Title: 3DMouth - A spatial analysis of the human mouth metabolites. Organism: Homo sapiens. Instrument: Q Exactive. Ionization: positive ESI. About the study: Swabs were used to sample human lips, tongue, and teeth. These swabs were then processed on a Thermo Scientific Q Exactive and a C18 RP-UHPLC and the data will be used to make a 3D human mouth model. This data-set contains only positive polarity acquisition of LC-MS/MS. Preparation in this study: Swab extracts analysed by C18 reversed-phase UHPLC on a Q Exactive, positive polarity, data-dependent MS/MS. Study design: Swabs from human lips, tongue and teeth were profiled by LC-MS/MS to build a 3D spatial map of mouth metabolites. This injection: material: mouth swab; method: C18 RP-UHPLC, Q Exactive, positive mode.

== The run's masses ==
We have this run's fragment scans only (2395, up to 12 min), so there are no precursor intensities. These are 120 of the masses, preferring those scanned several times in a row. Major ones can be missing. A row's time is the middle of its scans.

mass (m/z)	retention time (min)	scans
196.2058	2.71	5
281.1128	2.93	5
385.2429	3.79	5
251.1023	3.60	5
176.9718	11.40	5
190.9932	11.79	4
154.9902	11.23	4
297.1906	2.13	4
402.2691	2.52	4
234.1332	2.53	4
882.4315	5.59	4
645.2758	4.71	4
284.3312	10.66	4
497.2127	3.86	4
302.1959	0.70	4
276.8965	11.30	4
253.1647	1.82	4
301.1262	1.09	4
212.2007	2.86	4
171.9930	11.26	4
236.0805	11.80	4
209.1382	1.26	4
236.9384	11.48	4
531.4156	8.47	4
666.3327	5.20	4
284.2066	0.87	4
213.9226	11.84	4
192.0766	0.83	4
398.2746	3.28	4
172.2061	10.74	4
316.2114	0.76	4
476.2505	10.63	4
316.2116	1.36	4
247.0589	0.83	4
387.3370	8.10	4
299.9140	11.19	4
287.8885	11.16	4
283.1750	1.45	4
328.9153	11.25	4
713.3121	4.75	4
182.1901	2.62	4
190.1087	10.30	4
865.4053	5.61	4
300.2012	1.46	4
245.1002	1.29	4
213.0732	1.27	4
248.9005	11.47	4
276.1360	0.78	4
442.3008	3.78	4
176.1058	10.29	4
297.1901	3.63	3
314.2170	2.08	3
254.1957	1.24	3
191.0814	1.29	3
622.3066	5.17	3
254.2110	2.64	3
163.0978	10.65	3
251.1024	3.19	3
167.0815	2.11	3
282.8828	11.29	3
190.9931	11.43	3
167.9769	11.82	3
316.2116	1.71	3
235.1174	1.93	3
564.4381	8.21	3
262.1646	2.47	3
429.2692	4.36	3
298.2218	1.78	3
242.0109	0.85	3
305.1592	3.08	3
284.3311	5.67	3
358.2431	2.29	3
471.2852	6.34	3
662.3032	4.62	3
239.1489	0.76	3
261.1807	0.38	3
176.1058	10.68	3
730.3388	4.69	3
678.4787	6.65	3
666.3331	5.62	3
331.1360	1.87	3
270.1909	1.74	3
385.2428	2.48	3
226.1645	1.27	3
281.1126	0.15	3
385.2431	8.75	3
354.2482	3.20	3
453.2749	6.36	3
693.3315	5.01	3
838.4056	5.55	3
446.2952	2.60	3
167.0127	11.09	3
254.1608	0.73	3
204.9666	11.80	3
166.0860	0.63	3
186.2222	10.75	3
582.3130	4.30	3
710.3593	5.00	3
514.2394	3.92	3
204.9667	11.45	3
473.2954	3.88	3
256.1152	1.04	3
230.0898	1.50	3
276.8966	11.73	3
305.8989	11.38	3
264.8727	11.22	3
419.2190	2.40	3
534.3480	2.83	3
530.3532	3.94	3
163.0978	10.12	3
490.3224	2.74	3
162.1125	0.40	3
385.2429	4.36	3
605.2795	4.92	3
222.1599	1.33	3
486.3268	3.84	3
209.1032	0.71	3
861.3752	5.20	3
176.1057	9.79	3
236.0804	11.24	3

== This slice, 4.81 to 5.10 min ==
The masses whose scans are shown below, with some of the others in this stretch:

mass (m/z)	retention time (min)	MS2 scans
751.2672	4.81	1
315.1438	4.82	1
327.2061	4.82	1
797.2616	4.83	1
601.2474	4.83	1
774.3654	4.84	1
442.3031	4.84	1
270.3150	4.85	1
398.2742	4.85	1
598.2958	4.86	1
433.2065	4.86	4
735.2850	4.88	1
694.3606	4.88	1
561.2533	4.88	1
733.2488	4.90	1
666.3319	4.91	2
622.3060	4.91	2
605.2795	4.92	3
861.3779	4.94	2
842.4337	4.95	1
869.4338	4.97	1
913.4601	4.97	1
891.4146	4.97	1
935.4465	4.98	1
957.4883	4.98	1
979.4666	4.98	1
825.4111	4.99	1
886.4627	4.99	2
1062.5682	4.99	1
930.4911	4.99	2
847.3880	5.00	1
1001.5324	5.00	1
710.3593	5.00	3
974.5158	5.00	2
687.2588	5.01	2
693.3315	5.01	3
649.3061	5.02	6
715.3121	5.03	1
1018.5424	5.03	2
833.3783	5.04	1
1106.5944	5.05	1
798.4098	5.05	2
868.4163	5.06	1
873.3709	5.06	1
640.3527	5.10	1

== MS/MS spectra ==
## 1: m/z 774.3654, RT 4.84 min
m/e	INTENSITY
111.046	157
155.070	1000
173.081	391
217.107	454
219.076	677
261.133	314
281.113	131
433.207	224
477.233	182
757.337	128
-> Precursor loses NH3 to 757.337.

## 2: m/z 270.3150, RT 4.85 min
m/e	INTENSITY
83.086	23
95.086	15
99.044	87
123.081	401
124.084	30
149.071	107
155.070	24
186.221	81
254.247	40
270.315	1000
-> Ion formula probably C18H40N+.

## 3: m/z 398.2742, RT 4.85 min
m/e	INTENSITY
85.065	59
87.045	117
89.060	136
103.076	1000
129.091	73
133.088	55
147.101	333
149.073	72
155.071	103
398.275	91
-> [M+NH4]+ of C18H36O8; best candidate, uncertain: C=CCOCCOCCOCCOCCOCCOCCOCCOC. Likely class: Organooxygen compounds. This scan alone may not settle the call.
Possible structures for C18H36O8 [M+NH4]+ (probability): C=CCOCCOCCOCCOCCOCCOCCOCCOC: 0.58; not listed: 0.42

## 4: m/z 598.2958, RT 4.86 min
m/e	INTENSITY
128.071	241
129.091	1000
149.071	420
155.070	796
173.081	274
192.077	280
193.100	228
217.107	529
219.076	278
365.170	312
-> Not annotated.

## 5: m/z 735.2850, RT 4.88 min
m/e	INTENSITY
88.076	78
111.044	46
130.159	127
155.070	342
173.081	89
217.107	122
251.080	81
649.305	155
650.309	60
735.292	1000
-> Fragments with one fitting formula: 130.159 C8H20N+, 88.076 C4H10NO+.

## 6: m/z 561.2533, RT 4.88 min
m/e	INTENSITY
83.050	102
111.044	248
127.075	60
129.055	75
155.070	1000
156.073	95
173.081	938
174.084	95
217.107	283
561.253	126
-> Ion formula probably C24H42NaO13+. This ion alone may not settle the call.

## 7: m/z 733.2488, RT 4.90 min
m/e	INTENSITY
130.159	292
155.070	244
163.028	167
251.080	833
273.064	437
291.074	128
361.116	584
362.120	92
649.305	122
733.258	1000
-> Fragments with one fitting formula: 130.159 C8H20N+. Tentative formulas, best first: C27H45N2O21+, score 0.11.

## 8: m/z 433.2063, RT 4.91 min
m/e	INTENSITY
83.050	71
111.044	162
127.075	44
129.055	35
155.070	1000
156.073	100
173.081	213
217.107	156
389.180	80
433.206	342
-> [M+H]+ of C20H32O10; best candidate, uncertain: 1,4,7,14,17,20-hexaoxacyclohexacosane-8,13,21,26-tetrone, O=C1CCCCC(=O)OCCOCCOC(=O)CCCCC(=O)OCCOCCO1.
Possible structures for C20H32O10 [M+H]+ (probability): 1,4,7,14,17,20-hexaoxacyclohexacosane-8,13,21,26-tetrone, O=C1CCCCC(=O)OCCOCCOC(=O)CCCCC(=O)OCCOCCO1: 0.67; not listed: 0.33

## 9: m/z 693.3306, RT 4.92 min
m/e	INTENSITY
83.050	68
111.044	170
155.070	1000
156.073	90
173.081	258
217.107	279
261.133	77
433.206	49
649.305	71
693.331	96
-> C32H53O16+; most likely C32H52O16 as [M+H]+. No structure assigned.

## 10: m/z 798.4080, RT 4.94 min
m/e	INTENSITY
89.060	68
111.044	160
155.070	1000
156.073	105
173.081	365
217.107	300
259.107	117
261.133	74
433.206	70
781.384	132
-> Precursor loses NH3 to 781.384. Fragments with one fitting formula: 89.060 C4H9O2+.

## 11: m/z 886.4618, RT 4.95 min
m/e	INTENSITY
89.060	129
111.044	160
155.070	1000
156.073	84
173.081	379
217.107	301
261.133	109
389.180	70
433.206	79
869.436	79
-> Ion formula probably C40H72NO20+.

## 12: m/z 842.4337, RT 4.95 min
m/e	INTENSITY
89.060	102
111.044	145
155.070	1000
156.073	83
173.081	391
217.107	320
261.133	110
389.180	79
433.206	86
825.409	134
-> Precursor loses NH3 to 825.409. Fragments with one fitting formula: 89.060 C4H9O2+.

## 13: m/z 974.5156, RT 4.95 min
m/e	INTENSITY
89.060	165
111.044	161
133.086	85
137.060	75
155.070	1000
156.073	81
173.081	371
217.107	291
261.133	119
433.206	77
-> Ion formula probably C44H80NO22+.

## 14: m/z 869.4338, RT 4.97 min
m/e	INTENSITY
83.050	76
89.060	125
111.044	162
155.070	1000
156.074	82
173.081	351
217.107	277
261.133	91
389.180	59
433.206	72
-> Ion formula probably C40H69O20+. This ion alone may not settle the call.

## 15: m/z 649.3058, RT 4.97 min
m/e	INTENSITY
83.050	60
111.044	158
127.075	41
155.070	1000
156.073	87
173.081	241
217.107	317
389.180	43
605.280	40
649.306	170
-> Ion formula probably C30H49O15+.
Possible structures for C30H48O15 [M+H]+ (probability): O=C1CCCCC(=O)OCCOCCOC(=O)CCCCC(=O)OCCOCCOC(=O)CCCCC(=O)OCCOCCO1 (in silico): 0.22; not listed: 0.78

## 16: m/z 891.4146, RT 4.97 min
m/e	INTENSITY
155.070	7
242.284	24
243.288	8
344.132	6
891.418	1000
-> Ion formula probably C40H68NaO20+. This ion alone may not settle the call.

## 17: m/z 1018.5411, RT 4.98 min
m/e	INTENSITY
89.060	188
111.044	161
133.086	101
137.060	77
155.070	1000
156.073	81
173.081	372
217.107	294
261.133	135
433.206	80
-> Ion formula probably C46H84NO23+.

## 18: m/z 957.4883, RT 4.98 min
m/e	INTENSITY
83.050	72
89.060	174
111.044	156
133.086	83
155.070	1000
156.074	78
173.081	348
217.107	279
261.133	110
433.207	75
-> Ion formula probably C44H77O22+. This ion alone may not settle the call.

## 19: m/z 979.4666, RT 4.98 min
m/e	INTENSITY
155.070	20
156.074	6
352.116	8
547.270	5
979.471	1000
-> Ion formula probably C44H76NaO22+. This ion alone may not settle the call.

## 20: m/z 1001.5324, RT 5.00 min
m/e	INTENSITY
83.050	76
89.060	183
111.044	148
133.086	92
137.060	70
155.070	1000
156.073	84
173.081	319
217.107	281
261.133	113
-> Ion formula probably C47H73N10O14+. The call may need more than this one scan.
Possible structures for C47H72N10O14 [M+H]+ (probability): CC(C)CC(NC(=O)C(NC(=O)C1CCCN1C(=O)C(CCC(=O)O)NC(=O)C(CCC(N)=O)NC(=O)C(N)Cc1ccc(O)cc1)C(C)C)C(=O)NCC(=O)N1CCCC1C(=O)NC(C(=O)O)C(C)C: 0.20; not listed: 0.80

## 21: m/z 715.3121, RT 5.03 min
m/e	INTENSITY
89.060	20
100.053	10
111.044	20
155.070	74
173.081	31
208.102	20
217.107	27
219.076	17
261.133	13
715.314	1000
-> Elutes with scan 9, and the two masses fit one molecule, C32H52O16, as [M+H]+ there and [M+Na]+ here. So this ion is probably C32H52NaO16+.

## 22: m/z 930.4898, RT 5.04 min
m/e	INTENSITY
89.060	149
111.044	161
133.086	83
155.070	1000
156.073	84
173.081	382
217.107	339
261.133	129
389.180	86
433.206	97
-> Ion formula probably C42H76NO21+.

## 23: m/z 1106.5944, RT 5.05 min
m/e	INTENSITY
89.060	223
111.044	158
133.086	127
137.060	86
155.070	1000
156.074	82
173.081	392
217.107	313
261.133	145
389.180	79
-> C50H92NO25+; most likely C50H88O25 as [M+NH4]+. No structure assigned.

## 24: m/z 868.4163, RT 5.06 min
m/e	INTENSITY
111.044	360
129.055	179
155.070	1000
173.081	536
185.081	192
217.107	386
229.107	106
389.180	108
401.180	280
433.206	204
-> Ion formula probably C39H66NO20+.

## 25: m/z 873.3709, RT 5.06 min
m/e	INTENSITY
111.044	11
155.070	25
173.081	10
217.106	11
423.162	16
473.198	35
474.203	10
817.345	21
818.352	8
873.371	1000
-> Ion formula probably C39H62NaO20+. This ion alone may not settle the call.

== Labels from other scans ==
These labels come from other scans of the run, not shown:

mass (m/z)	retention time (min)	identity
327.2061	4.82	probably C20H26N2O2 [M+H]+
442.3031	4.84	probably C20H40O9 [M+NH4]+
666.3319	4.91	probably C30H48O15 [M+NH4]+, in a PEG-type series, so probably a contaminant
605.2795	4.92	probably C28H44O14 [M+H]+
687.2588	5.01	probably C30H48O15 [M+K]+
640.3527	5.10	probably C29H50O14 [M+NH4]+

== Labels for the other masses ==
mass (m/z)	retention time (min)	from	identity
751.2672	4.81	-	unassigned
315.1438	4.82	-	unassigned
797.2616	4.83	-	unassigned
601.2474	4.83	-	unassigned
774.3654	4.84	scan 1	unassigned
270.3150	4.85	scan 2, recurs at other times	tentatively C18H40N+ (perhaps background, or a peak's tail)
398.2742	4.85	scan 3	tentatively C=CCOCCOCCOCCOCCOCCOCCOCCOC, C18H36O8 [M+NH4]+, usually a lab contaminant
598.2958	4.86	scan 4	unassigned
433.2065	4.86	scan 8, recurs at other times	tentatively 1,4,7,14,17,20-hexaoxacyclohexacosane-8,13,21,26-tetrone, C20H32O10 [M+H]+, usually a lab contaminant (perhaps background, or a peak's tail)
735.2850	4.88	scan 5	unassigned
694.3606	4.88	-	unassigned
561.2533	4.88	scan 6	tentatively C24H42NaO13+
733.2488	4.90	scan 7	unassigned
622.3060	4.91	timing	probably [M+NH4]+ of the molecule that gives 605.2795 (C28H44O14)
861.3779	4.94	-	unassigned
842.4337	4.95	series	likely a PEG-type polymer or detergent, in a series with steps of C2H4O
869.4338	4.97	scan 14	tentatively C40H69O20+
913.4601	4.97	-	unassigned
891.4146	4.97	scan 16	tentatively C40H68NaO20+
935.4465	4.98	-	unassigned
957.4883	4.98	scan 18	tentatively C44H77O22+
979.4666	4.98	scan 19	tentatively C44H76NaO22+
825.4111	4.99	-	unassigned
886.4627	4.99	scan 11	tentatively C40H72NO20+, in a PEG-type series, so probably a contaminant
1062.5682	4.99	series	likely a PEG-type polymer or detergent, in a series with steps of C2H4O
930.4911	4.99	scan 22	tentatively C42H76NO21+, in a PEG-type series, so probably a contaminant
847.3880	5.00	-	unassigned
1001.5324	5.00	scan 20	tentatively C47H73N10O14+
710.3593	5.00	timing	probably [M+NH4]+ of the molecule that gives 693.3315 (C32H52O16)
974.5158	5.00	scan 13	tentatively C44H80NO22+, in a PEG-type series, so probably a contaminant
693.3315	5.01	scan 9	probably C32H52O16 [M+H]+
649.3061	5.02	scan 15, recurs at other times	tentatively C30H49O15+ (perhaps background, or a peak's tail)
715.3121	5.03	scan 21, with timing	probably [M+Na]+ of the molecule that gives 693.3315 (C32H52O16)
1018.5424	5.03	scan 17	tentatively C46H84NO23+, in a PEG-type series, so probably a contaminant
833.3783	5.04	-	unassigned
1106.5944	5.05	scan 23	probably C50H88O25 [M+NH4]+, in a PEG-type series, so probably a contaminant
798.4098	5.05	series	likely a PEG-type polymer or detergent, in a series with steps of C2H4O
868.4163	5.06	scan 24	tentatively C39H66NO20+
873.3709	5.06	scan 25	tentatively C39H62NaO20+

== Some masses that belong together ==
- At 4.92 min, 2 masses probably come from one molecule, C28H44O14: 605.2795 [M+H]+ and 622.3060 [M+NH4]+.
- At 5.01 min, 3 masses probably come from one molecule, C32H52O16: 693.3315 [M+H]+, 715.3121 [M+Na]+ and 710.3593 [M+NH4]+.